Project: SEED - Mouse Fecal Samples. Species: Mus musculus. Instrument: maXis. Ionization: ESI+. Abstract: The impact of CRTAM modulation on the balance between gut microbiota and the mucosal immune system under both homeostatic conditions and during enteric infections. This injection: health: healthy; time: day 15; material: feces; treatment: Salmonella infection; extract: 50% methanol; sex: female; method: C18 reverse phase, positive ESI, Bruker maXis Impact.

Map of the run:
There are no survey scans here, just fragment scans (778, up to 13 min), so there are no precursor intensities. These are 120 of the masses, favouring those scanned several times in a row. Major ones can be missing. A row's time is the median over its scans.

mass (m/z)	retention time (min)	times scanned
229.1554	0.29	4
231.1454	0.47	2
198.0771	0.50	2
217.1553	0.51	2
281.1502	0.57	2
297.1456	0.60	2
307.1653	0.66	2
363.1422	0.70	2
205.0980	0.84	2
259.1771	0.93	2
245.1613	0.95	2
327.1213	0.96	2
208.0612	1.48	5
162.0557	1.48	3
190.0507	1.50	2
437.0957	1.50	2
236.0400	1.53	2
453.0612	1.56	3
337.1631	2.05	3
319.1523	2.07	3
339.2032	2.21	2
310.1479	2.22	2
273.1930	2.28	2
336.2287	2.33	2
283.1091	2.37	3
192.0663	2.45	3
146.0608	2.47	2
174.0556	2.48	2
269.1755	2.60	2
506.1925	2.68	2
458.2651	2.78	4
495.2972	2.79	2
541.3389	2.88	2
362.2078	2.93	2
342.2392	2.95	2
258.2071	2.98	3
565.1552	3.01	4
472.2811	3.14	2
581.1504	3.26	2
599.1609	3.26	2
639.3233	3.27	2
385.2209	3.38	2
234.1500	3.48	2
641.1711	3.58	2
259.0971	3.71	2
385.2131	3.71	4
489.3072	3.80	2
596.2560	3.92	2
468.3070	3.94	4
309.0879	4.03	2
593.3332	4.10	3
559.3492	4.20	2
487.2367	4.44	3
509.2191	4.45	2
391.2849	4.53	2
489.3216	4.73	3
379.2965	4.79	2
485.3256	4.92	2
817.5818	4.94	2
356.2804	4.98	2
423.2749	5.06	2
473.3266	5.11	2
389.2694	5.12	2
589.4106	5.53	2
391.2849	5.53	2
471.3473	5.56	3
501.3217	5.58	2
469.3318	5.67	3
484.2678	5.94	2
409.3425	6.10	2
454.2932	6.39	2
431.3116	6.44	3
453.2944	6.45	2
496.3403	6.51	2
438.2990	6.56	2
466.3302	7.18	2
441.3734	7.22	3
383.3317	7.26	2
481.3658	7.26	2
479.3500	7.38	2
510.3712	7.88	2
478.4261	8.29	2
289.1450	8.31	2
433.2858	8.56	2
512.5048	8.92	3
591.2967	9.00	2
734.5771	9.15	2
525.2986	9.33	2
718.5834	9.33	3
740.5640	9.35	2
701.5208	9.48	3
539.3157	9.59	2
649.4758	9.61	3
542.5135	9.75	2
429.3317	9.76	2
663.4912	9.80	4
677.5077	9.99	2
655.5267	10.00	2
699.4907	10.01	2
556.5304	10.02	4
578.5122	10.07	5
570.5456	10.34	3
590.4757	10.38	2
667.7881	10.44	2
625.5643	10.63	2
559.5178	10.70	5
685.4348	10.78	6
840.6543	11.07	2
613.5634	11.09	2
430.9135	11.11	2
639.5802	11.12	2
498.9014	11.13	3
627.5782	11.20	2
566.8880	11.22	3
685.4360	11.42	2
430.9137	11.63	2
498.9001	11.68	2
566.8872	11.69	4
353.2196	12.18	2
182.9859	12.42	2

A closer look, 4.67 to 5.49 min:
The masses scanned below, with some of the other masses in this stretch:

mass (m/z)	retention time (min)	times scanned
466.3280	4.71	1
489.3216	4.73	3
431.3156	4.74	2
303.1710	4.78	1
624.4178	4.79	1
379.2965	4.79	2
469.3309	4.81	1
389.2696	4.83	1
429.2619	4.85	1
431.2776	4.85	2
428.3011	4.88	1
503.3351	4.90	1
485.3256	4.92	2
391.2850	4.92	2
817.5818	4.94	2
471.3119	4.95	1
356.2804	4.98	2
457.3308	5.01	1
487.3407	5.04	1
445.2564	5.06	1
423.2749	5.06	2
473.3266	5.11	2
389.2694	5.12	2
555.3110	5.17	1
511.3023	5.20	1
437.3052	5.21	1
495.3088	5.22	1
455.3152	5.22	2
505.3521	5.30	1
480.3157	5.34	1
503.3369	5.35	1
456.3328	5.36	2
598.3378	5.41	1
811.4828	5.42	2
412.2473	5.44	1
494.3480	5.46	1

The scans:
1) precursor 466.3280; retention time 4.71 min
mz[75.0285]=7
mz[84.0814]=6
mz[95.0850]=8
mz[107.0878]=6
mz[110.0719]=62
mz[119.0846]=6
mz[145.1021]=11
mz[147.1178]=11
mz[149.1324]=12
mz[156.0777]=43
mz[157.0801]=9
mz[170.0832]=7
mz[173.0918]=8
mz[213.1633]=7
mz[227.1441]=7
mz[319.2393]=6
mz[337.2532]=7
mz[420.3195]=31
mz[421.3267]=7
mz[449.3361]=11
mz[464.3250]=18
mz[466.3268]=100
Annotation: C25H44N3O5+; most likely C25H43N3O5 as [M+H]+. No structure assigned. Estimated probability 0.90. Class: Carboxylic acids and derivatives. This scan alone may not settle the call.
Possible structures for C25H43N3O5 [M+H]+ (probability): O=C(O)CCCCCCCCCCCCCCCCCC(=O)NC(Cc1cnc[nH]1)C(=O)O (in silico) 0.18 | other 0.82
Peaks: 84.0814 C5H10N+ | 95.0850 C7H11+ | 110.0719 C5H8N3+ | 145.1021 C11H13+ | 147.1178 C11H15+ | 149.1324 C11H17+ | 156.0777 C6H10N3O2+ | 170.0832 C8H12NO3+ | 173.0918 C7H13N2O3+ | 213.1633 C16H21+ | 227.1441 C16H19O+ | 319.2393 C19H31N2O2+ | 466.3268 C25H44N3O5+ precursor

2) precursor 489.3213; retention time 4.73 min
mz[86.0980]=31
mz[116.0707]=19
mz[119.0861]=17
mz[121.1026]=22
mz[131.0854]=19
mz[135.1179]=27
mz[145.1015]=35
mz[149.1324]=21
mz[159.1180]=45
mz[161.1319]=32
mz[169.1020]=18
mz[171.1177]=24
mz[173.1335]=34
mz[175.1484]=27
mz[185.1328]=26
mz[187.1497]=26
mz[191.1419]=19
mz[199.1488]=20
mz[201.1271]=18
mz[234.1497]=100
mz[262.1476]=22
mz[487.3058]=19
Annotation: Small ions: 159.1180 C12H15+, 135.1179 C10H15+, 121.1026 C9H13+, 119.0861 C9H11+, 116.0707 C5H10NO2+, 86.0980 C5H12N+. Often a marker: 86.0980 (leucine or isoleucine immonium); isomers are possible. Formula: undetermined. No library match.

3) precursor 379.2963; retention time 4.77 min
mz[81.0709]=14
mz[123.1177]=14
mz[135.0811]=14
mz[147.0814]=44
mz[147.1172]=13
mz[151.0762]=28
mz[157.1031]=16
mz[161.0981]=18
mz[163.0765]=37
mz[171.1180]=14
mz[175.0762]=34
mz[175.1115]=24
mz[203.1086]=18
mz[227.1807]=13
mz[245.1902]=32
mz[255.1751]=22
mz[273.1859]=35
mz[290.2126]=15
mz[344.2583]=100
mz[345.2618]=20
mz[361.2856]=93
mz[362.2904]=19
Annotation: Best ion formula, uncertain: C22H39N2O3+. Estimated probability 0.54.
Peaks: 81.0709 C6H9+ | 123.1177 C9H15+ | 135.0811 C9H11O+ | 147.0814 C10H11O+ | 147.1172 C11H15+ | 151.0762 C9H11O2+ | 157.1031 C12H13+ | 161.0981 C11H13O+ | 163.0765 C10H11O2+ | 171.1180 C13H15+ | 175.0762 C11H11O2+ | 175.1115 C12H15O+ | 203.1086 C13H15O2+ | 245.1902 C17H25O+ | 290.2126 C18H28NO2+ | 344.2583 C22H34NO2+ | 361.2856 C22H37N2O2+

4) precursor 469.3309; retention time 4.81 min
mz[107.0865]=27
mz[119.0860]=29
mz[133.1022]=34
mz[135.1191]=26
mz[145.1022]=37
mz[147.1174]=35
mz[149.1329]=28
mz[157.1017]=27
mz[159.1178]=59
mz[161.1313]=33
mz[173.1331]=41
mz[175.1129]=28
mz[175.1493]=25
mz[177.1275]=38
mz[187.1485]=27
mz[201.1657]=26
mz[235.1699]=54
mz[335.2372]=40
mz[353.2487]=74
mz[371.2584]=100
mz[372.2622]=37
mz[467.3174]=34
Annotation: Best ion formula, uncertain: C30H45O4+. Estimated probability 0.89.
Peaks: 107.0865 C8H11+ | 119.0860 C9H11+ | 133.1022 C10H13+ | 135.1191 C10H15+ | 145.1022 C11H13+ | 147.1174 C11H15+ | 149.1329 C11H17+ | 157.1017 C12H13+ | 159.1178 C12H15+ | 173.1331 C13H17+ | 175.1129 C12H15O+ | 175.1493 C13H19+ | 177.1275 C12H17O+ | 187.1485 C14H19+ | 201.1657 C15H21+ | 235.1699 C15H23O2+ | 335.2372 C24H31O+ | 353.2487 C24H33O2+ | 371.2584 C24H35O3+

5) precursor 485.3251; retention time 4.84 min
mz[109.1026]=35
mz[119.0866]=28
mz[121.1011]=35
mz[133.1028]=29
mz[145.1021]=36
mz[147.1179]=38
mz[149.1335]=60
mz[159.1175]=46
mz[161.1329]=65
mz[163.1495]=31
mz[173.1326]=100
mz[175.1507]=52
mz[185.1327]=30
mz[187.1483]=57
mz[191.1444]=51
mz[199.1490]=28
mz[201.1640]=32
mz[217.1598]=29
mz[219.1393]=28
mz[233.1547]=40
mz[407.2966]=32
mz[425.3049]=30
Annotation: C30H45O5+; most likely C30H44O5 as [M+H]+. No structure assigned. Estimated probability 0.84.
Peaks: 109.1026 C8H13+ | 119.0866 C9H11+ | 121.1011 C9H13+ | 133.1028 C10H13+ | 145.1021 C11H13+ | 147.1179 C11H15+ | 149.1335 C11H17+ | 159.1175 C12H15+ | 161.1329 C12H17+ | 163.1495 C12H19+ | 173.1326 C13H17+ | 175.1507 C13H19+ | 185.1327 C14H17+ | 187.1483 C14H19+ | 191.1444 C13H19O+ | 199.1490 C15H19+ | 201.1640 C15H21+ | 217.1598 C15H21O+ | 219.1393 C14H19O2+ | 233.1547 C15H21O2+ | 407.2966 C28H39O2+ | 425.3049 C28H41O3+

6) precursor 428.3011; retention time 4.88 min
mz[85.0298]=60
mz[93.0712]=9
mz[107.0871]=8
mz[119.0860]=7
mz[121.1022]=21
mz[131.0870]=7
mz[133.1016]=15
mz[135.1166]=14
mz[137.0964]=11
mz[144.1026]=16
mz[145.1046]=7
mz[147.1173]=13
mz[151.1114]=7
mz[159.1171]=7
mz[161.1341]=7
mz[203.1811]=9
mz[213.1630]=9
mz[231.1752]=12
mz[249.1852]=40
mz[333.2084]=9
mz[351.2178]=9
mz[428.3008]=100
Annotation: [M+H]+ of CAR 16:2;O2, C23H41NO6 (rule-based lipid annotation). Only the carbons, unsaturation and extra oxygens of the chain are known.
Peaks: 85.0298 C4H5O2+ | 93.0712 C7H9+ | 107.0871 C8H11+ | 119.0860 C9H11+ | 121.1022 C9H13+ | 131.0870 C10H11+ | 133.1016 C10H13+ | 135.1166 C10H15+ | 137.0964 C9H13O+ | 144.1026 C7H14NO2+ | 147.1173 C11H15+ | 151.1114 C10H15O+ | 159.1171 C12H15+ | 161.1341 C12H17+ | 203.1811 C15H23+ | 231.1752 C16H23O+ | 249.1852 C16H25O2+ | 333.2084 C20H29O4+ | 351.2178 C20H31O5+ | 428.3008 C23H42NO6+ precursor

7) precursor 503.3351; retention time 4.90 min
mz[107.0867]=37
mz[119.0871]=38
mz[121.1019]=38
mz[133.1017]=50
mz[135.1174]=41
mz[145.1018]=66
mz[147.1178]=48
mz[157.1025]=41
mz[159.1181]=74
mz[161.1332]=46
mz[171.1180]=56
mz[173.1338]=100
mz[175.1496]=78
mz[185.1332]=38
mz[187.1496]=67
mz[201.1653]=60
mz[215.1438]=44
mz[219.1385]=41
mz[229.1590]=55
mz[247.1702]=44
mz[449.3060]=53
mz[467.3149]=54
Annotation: Tentative: ilexgeninA (C30H46O6, [M+H]+), CC1CCC2(C(=O)O)CCC3(C)C(=CCC4C5(C)CCC(O)C(C)(C(=O)O)C5CCC43C)C2C1(C)O, or a close isomer. Belongs to Lipids and lipid-like molecules / Prenol lipids.
Peaks: 107.0867 C8H11+ | 119.0871 C9H11+ | 121.1019 C9H13+ | 133.1017 C10H13+ | 135.1174 C10H15+ | 145.1018 C11H13+ | 147.1178 C11H15+ | 157.1025 C12H13+ | 159.1181 C12H15+ | 161.1332 C12H17+ | 171.1180 C13H15+ | 173.1338 C13H17+ | 175.1496 C13H19+ | 185.1332 C14H17+ | 187.1496 C14H19+ | 201.1653 C15H21+ | 219.1385 C14H19O2+ | 247.1702 C16H23O2+ | 467.3149 C30H43O4+

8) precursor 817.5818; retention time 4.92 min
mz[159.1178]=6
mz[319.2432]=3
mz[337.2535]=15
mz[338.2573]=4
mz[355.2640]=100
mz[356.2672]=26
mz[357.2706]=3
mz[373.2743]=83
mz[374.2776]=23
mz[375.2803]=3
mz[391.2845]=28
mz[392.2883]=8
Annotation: Best ion formula, uncertain: C48H81O10+. Estimated probability 0.72.
Peaks: 159.1178 C12H15+ | 337.2535 C24H33O+ | 355.2640 C24H35O2+ | 373.2743 C24H37O3+ | 391.2845 C24H39O4+

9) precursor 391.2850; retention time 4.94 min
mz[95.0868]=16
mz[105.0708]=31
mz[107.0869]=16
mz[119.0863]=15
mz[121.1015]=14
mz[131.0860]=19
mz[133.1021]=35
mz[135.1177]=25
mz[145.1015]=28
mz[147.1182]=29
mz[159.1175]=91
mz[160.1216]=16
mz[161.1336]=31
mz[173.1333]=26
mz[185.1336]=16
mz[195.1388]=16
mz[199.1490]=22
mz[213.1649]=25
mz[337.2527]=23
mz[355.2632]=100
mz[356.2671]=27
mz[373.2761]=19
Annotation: Ion formula C24H39O4+; adduct and structure open. Estimated probability 1.00. Class: Steroids and steroid derivatives.
Peaks: 95.0868 C7H11+ | 105.0708 C8H9+ | 107.0869 C8H11+ | 119.0863 C9H11+ | 121.1015 C9H13+ | 131.0860 C10H11+ | 133.1021 C10H13+ | 135.1177 C10H15+ | 145.1015 C11H13+ | 147.1182 C11H15+ | 159.1175 C12H15+ | 161.1336 C12H17+ | 173.1333 C13H17+ | 185.1336 C14H17+ | 195.1388 C12H19O2+ | 199.1490 C15H19+ | 213.1649 C16H21+ | 337.2527 C24H33O+ | 355.2632 C24H35O2+ | 373.2761 C24H37O3+

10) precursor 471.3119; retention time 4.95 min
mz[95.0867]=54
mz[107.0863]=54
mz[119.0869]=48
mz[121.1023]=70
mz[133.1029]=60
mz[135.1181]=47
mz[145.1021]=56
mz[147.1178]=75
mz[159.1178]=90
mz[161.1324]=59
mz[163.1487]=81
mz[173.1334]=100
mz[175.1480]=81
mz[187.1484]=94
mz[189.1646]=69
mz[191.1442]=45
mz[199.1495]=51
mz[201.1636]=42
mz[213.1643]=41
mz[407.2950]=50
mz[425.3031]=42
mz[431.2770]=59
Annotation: C29H43O5+; most likely C29H42O5 as [M+H]+. No structure assigned. Estimated probability 0.82.
Peaks: 95.0867 C7H11+ | 107.0863 C8H11+ | 119.0869 C9H11+ | 121.1023 C9H13+ | 133.1029 C10H13+ | 135.1181 C10H15+ | 145.1021 C11H13+ | 147.1178 C11H15+ | 159.1178 C12H15+ | 161.1324 C12H17+ | 163.1487 C12H19+ | 173.1334 C13H17+ | 175.1480 C13H19+ | 187.1484 C14H19+ | 189.1646 C14H21+ | 191.1442 C13H19O+ | 199.1495 C15H19+ | 201.1636 C15H21+ | 213.1643 C16H21+ | 407.2950 C28H39O2+

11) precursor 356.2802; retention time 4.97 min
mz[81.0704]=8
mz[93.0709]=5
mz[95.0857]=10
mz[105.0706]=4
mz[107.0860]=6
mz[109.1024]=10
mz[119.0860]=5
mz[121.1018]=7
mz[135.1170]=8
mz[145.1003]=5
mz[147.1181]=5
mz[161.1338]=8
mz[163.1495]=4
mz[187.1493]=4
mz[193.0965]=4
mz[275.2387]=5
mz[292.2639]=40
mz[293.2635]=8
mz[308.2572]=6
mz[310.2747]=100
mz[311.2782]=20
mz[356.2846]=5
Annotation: C20H38NO4+; most likely C20H37NO4 as [M+H]+. No structure assigned. Estimated probability 0.93.
Possible structures for C20H37NO4 [M+H]+ (probability): NC(CCCCCCCCC=CCCCCCCCC(=O)O)C(=O)O (in silico) 0.15 | 18-(carboxymethylamino)octadec-9-enoic acid, O=C(O)CCCCCCCC=CCCCCCCCCNCC(=O)O 0.11 | other 0.74
Peaks: 81.0704 C6H9+ | 93.0709 C7H9+ | 95.0857 C7H11+ | 105.0706 C8H9+ | 107.0860 C8H11+ | 109.1024 C8H13+ | 119.0860 C9H11+ | 121.1018 C9H13+ | 135.1170 C10H15+ | 147.1181 C11H15+ | 161.1338 C12H17+ | 163.1495 C12H19+ | 275.2387 C19H31O+ | 292.2639 C19H34NO+ | 310.2747 C19H36NO2+ | 356.2846 C20H38NO4+ precursor

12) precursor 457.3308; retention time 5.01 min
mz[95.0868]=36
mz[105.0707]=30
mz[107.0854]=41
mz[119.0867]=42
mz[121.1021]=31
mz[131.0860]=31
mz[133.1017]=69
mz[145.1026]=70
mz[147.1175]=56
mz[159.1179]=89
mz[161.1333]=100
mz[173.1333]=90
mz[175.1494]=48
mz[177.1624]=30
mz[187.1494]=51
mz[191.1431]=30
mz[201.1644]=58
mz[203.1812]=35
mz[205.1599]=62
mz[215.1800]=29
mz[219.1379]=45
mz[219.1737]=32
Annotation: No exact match. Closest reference: 3-Hydroxy-11-ursen-28,13-olide, CC1CCC23CCC4(C)C5(C)CCC6C(C)(C)C(O)CCC6(C)C5C=CC4(OC2=O)C3C1C ([M+H]+ 455.3520), shifted by +1.9793 (+O -CH2). Likely C29H44O4, observed as [M+H]+. The scaffold is a hypothesis.
Peaks: 95.0868 C7H11+ | 105.0707 C8H9+ | 107.0854 C8H11+ | 119.0867 C9H11+ | 121.1021 C9H13+ | 131.0860 C10H11+ | 133.1017 C10H13+ | 145.1026 C11H13+ | 147.1175 C11H15+ | 159.1179 C12H15+ | 161.1333 C12H17+ | 173.1333 C13H17+ | 175.1494 C13H19+ | 187.1494 C14H19+ | 191.1431 C13H19O+ | 201.1644 C15H21+ | 203.1812 C15H23+ | 205.1599 C14H21O+ | 215.1800 C16H23+

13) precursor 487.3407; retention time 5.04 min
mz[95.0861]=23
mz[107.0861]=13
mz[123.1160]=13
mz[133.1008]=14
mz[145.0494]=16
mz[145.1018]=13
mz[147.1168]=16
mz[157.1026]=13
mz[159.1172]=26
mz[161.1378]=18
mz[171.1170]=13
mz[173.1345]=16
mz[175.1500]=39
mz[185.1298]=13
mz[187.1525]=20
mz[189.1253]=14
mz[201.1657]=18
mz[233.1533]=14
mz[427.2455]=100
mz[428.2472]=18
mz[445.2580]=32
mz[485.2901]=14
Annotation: Best ion formula, uncertain: C30H47O5+. Estimated probability 0.80.
Peaks: 95.0861 C7H11+ | 107.0861 C8H11+ | 133.1008 C10H13+ | 145.0494 C6H9O4+ | 145.1018 C11H13+ | 147.1168 C11H15+ | 157.1026 C12H13+ | 159.1172 C12H15+ | 171.1170 C13H15+ | 173.1345 C13H17+ | 175.1500 C13H19+ | 201.1657 C15H21+ | 233.1533 C15H21O2+

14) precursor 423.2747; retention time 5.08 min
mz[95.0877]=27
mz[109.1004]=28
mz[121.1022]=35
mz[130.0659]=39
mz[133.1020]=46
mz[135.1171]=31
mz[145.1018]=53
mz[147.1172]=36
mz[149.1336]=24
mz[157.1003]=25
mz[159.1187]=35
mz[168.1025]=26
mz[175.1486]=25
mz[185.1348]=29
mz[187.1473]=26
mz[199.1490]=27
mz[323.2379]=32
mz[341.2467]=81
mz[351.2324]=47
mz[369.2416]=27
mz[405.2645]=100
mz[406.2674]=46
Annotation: Best ion formula, uncertain: C24H39O6+. Estimated probability 0.54.
Peaks: 121.1022 C9H13+ | 133.1020 C10H13+ | 135.1171 C10H15+ | 145.1018 C11H13+ | 147.1172 C11H15+ | 149.1336 C11H17+ | 159.1187 C12H15+ | 175.1486 C13H19+ | 185.1348 C14H17+ | 199.1490 C15H19+ | 323.2379 C23H31O+ | 341.2467 C23H33O2+ | 351.2324 C24H31O2+ | 369.2416 C24H33O3+ | 405.2645 C24H37O5+

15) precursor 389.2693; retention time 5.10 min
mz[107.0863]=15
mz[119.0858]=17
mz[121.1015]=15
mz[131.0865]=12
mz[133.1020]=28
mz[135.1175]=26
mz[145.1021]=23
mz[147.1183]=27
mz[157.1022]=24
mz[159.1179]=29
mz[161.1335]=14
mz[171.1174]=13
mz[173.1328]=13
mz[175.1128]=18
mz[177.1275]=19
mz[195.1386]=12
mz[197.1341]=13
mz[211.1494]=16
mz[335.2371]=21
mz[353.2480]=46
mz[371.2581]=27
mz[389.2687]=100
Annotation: Ion formula C24H37O4+; adduct and structure open. Estimated probability 1.00. Class: Steroids and steroid derivatives.
Peaks: 107.0863 C8H11+ | 119.0858 C9H11+ | 121.1015 C9H13+ | 131.0865 C10H11+ | 133.1020 C10H13+ | 135.1175 C10H15+ | 145.1021 C11H13+ | 147.1183 C11H15+ | 157.1022 C12H13+ | 159.1179 C12H15+ | 161.1335 C12H17+ | 171.1174 C13H15+ | 173.1328 C13H17+ | 175.1128 C12H15O+ | 177.1275 C12H17O+ | 195.1386 C12H19O2+ | 197.1341 C15H17+ | 211.1494 C16H19+ | 335.2371 C24H31O+ | 353.2480 C24H33O2+ | 371.2581 C24H35O3+ | 389.2687 C24H37O4+ precursor

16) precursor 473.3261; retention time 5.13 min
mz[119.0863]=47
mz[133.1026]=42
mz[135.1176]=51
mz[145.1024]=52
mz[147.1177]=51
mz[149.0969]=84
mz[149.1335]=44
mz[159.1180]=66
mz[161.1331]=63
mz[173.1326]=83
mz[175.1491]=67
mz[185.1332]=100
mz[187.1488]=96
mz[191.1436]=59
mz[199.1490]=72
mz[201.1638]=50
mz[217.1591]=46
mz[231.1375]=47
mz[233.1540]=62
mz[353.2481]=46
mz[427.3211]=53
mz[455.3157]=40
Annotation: C29H45O5+; most likely C29H44O5 as [M+H]+. No structure assigned. Estimated probability 0.91.
Peaks: 119.0863 C9H11+ | 133.1026 C10H13+ | 135.1176 C10H15+ | 145.1024 C11H13+ | 147.1177 C11H15+ | 149.0969 C10H13O+ | 149.1335 C11H17+ | 159.1180 C12H15+ | 161.1331 C12H17+ | 173.1326 C13H17+ | 175.1491 C13H19+ | 185.1332 C14H17+ | 187.1488 C14H19+ | 191.1436 C13H19O+ | 199.1490 C15H19+ | 201.1638 C15H21+ | 217.1591 C15H21O+ | 231.1375 C15H19O2+ | 233.1540 C15H21O2+ | 353.2481 C24H33O2+ | 427.3211 C28H43O3+ | 455.3157 C29H43O4+

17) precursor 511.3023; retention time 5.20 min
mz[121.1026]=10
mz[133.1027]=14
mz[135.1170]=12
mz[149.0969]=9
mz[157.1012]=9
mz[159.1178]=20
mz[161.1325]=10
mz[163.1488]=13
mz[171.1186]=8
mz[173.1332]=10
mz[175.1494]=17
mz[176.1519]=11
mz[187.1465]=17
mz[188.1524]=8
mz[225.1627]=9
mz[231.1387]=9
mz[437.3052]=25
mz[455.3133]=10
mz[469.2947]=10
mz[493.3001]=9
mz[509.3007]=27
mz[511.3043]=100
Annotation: Losses from the precursor: C2H2O to 469.2947, C2H2O3 to 437.3052. Small ions: 171.1186 C13H15+, 159.1178 C12H15+, 133.1027 C10H13+, 121.1026 C9H13+. Formula: undetermined. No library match.

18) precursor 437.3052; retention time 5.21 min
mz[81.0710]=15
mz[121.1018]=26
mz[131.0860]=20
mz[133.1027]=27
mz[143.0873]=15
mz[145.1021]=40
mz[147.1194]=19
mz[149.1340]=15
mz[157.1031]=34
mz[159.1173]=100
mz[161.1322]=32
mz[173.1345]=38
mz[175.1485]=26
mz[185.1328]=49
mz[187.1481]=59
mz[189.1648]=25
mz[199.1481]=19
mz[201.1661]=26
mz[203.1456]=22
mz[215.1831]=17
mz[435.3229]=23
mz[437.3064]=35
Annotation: Ion formula C29H41O3+; adduct and structure open. Estimated probability 1.00.
Peaks: 81.0710 C6H9+ | 121.1018 C9H13+ | 131.0860 C10H11+ | 133.1027 C10H13+ | 143.0873 C11H11+ | 145.1021 C11H13+ | 149.1340 C11H17+ | 157.1031 C12H13+ | 159.1173 C12H15+ | 161.1322 C12H17+ | 173.1345 C13H17+ | 175.1485 C13H19+ | 185.1328 C14H17+ | 187.1481 C14H19+ | 189.1648 C14H21+ | 199.1481 C15H19+ | 201.1661 C15H21+ | 203.1456 C14H19O+ | 437.3064 C29H41O3+ precursor

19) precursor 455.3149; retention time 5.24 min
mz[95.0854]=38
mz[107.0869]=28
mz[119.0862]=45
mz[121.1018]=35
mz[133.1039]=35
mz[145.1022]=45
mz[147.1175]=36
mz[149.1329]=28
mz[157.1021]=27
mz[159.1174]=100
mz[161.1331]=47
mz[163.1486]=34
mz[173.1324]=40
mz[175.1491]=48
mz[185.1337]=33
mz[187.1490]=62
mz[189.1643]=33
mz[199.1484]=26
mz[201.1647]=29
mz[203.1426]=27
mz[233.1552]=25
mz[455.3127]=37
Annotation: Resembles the [M+H-H2O]+ spectrum of a known compound (C=C(C)C1CCC2(C(=O)O)CCC3(C)C(CCC4C5(C)CCC(=O)C(C)(C)C5C(O)CC43C)C12, m/z 453.3363); the precursor differs by +O -CH2. That gives C29H43O4+. Treat the relationship as a lead only.
Peaks: 107.0869 C8H11+ | 119.0862 C9H11+ | 121.1018 C9H13+ | 145.1022 C11H13+ | 147.1175 C11H15+ | 149.1329 C11H17+ | 157.1021 C12H13+ | 159.1174 C12H15+ | 161.1331 C12H17+ | 163.1486 C12H19+ | 173.1324 C13H17+ | 175.1491 C13H19+ | 185.1337 C14H17+ | 187.1490 C14H19+ | 189.1643 C14H21+ | 201.1647 C15H21+ | 203.1426 C14H19O+ | 233.1552 C15H21O2+

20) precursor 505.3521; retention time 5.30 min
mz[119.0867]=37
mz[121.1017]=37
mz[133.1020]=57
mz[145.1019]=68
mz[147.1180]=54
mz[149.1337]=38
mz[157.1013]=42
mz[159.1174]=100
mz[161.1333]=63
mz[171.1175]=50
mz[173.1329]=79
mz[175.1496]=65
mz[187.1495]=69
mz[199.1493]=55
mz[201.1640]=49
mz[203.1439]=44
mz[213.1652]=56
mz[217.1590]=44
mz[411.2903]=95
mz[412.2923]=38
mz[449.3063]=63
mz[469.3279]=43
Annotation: C30H49O6+; most likely C30H48O6 as [M+H]+. No structure assigned. Estimated probability 0.95.
Possible structures for C30H48O6 [M+H]+ (probability): Myrianthic acid, CC1CCC2(C(=O)O)CCC3(C)C(=CCC4C5(C)CC(O)C(O)C(C)(CO)C5CCC43C)C2C1(C)O 0.11 | 1,2,3,19-Tetrahydroxyurs-12-en-28-oic acid, CC1CCC2(C(=O)O)CCC3(C)C(=CCC4C5(C)C(O)C(O)C(O)C(C)(C)C5CCC43C)C2C1(C)O 0.03 | other 0.86
Peaks: 119.0867 C9H11+ | 121.1017 C9H13+ | 133.1020 C10H13+ | 145.1019 C11H13+ | 147.1180 C11H15+ | 149.1337 C11H17+ | 157.1013 C12H13+ | 159.1174 C12H15+ | 161.1333 C12H17+ | 171.1175 C13H15+ | 173.1329 C13H17+ | 175.1496 C13H19+ | 187.1495 C14H19+ | 199.1493 C15H19+ | 201.1640 C15H21+ | 203.1439 C14H19O+ | 213.1652 C16H21+ | 217.1590 C15H21O+ | 411.2903 C27H39O3+

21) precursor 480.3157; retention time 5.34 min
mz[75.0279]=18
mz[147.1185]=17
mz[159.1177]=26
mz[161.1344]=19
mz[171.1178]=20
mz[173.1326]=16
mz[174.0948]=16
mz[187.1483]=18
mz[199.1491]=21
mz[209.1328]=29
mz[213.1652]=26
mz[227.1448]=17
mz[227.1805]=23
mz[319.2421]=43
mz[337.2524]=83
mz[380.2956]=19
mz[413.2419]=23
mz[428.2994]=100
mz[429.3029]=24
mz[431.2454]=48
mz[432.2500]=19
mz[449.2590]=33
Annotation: Best ion formula, uncertain: C27H46NO4S+. This spectrum alone may not be enough to confirm it. Estimated probability 0.69.
Peaks: 75.0279 C3H7S+ | 147.1185 C11H15+ | 159.1177 C12H15+ | 161.1344 C12H17+ | 171.1178 C13H15+ | 173.1326 C13H17+ | 174.0948 C8H16NOS+ | 187.1483 C14H19+ | 199.1491 C15H19+ | 209.1328 C16H17+ | 213.1652 C16H21+ | 227.1448 C16H19O+ | 227.1805 C17H23+ | 319.2421 C24H31+ | 337.2524 C24H33O+ | 380.2956 C26H38NO+

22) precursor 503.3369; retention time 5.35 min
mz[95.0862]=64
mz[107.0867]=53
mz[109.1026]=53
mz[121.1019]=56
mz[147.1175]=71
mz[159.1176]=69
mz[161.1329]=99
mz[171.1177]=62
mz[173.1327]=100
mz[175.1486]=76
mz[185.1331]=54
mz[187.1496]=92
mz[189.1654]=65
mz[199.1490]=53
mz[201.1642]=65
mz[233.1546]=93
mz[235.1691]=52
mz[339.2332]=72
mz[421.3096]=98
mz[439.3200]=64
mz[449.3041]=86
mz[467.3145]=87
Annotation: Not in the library, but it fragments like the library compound (CC1CCC2(C(=O)O)CCC3(C)C(=CCC4C5(C)C(O)C(O)C(O)C(C)(C)C5CCC43C)C2C1(C)O) offset by -2.0157 = -H2. Ion C30H47O6+, neutral C30H46O6. The scaffold is a hypothesis.
Peaks: 95.0862 C7H11+ | 107.0867 C8H11+ | 121.1019 C9H13+ | 147.1175 C11H15+ | 159.1176 C12H15+ | 161.1329 C12H17+ | 171.1177 C13H15+ | 173.1327 C13H17+ | 175.1486 C13H19+ | 185.1331 C14H17+ | 187.1496 C14H19+ | 189.1654 C14H21+ | 199.1490 C15H19+ | 201.1642 C15H21+ | 421.3096 C29H41O2+ | 439.3200 C29H43O3+ | 449.3041 C30H41O3+ | 467.3145 C30H43O4+

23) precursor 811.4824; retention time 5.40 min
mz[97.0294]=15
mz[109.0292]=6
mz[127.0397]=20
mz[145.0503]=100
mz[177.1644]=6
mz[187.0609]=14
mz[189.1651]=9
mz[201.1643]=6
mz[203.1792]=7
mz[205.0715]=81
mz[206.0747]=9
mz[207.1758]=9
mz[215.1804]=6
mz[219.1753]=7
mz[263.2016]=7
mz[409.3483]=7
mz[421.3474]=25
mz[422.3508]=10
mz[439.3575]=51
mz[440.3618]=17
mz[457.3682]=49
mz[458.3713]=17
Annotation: C43H71O14+; most likely C43H70O14 as [M+H]+. No structure assigned. Estimated probability 0.94. Class: Prenol lipids.
Peaks: 97.0294 C5H5O2+ | 109.0292 C6H5O2+ | 127.0397 C6H7O3+ | 145.0503 C6H9O4+ | 177.1644 C13H21+ | 187.0609 C8H11O5+ | 189.1651 C14H21+ | 201.1643 C15H21+ | 203.1792 C15H23+ | 205.0715 C8H13O6+ | 207.1758 C14H23O+ | 215.1804 C16H23+ | 219.1753 C15H23O+ | 263.2016 C17H27O2+ | 409.3483 C29H45O+ | 421.3474 C30H45O+ | 439.3575 C30H47O2+ | 457.3682 C30H49O3+

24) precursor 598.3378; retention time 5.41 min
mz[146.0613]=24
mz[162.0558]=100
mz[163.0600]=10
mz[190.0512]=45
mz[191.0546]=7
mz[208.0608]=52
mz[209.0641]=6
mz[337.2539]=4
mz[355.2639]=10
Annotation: Candidate ion formulas, none certain: C34H48NO8+ 0.28. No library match.

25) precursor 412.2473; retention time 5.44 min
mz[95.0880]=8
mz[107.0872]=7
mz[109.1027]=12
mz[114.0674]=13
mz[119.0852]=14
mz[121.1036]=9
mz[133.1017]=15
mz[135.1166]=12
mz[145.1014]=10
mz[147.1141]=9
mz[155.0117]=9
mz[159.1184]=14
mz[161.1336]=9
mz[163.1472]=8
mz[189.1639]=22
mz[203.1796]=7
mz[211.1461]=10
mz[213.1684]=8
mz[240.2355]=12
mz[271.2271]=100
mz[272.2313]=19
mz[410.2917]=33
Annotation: LPE 13:0, C18H38NO7P, [M+H]+; lysophosphatidylethanolamine by its class-specific fragments.
Peaks: 107.0872 C8H11+ | 109.1027 C8H13+ | 119.0852 C9H11+ | 133.1017 C10H13+ | 135.1166 C10H15+ | 145.1014 C11H13+ | 155.0117 C3H8O5P+ | 159.1184 C12H15+ | 161.1336 C12H17+ | 189.1639 C14H21+ | 203.1796 C15H23+ | 211.1461 C9H24O3P+ | 240.2355 C15H30NO+ | 271.2271 C16H31O3+

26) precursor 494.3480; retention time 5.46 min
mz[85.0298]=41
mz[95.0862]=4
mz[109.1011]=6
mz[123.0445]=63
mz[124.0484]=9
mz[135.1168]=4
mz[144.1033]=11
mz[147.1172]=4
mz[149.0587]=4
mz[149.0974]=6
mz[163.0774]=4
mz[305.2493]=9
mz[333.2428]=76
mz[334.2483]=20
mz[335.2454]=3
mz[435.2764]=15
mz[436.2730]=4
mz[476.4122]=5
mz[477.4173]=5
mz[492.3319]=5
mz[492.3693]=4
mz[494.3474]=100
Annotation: [M+H]+ of CAR 21:4;O2, C28H47NO6 (rule-based lipid annotation). The places of the oxygens and of any double bond are not determined.
Peaks: 85.0298 C4H5O2+ | 95.0862 C7H11+ | 109.1011 C8H13+ | 123.0445 C7H7O2+ | 135.1168 C10H15+ | 144.1033 C7H14NO2+ | 147.1172 C11H15+ | 149.0974 C10H13O+ | 163.0774 C10H11O2+ | 305.2493 C20H33O2+ | 333.2428 C21H33O3+ | 435.2764 C25H39O6+ | 436.2730 C24H38NO6+ | 494.3474 C28H48NO6+ precursor

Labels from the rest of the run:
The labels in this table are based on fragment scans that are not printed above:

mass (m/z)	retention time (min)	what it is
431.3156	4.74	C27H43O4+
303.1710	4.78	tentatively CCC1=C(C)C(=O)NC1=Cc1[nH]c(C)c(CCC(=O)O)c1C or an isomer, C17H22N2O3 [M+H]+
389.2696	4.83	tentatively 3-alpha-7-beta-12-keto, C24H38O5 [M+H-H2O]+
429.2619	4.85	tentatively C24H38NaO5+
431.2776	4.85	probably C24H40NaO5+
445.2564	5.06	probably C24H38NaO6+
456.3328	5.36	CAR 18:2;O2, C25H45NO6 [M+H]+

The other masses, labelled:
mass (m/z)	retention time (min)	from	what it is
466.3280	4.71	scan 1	probably C25H43N3O5 [M+H]+
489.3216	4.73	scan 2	unknown
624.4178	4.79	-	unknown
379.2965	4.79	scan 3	tentatively C22H39N2O3+
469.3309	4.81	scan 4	tentatively C30H45O4+
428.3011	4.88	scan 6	CAR 16:2;O2, C23H41NO6 [M+H]+
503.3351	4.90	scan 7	tentatively ilexgeninA or an isomer, C30H46O6 [M+H]+
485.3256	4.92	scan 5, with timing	probably [M+H-H2O]+ of the molecule that gives 503.3351 (tentatively ilexgeninA or an isomer)
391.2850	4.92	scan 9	C24H39O4+
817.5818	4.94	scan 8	tentatively C48H81O10+
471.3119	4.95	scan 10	probably C29H42O5 [M+H]+
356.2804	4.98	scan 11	probably C20H37NO4 [M+H]+
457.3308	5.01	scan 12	probably C29H44O4 [M+H]+
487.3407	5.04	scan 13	tentatively C30H47O5+
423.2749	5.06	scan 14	tentatively C24H39O6+
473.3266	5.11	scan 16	probably C29H44O5 [M+H]+
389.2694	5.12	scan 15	C24H37O4+
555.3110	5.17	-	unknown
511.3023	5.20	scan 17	unknown
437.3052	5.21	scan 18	C29H41O3+
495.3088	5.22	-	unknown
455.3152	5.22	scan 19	C29H43O4+
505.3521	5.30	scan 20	probably C30H48O6 [M+H]+
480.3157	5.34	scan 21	tentatively C27H46NO4S+
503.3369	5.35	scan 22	C30H47O6+
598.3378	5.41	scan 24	unknown
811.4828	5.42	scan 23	probably C43H70O14 [M+H]+
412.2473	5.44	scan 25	LPE 13:0, C18H38NO7P [M+H]+
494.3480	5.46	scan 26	CAR 21:4;O2, C28H47NO6 [M+H]+

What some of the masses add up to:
- At 4.90 min, 2 masses probably come from one molecule, tentatively ilexgeninA or an isomer (C30H46O6): 503.3351 [M+H]+ and 485.3256 [M+H-H2O]+.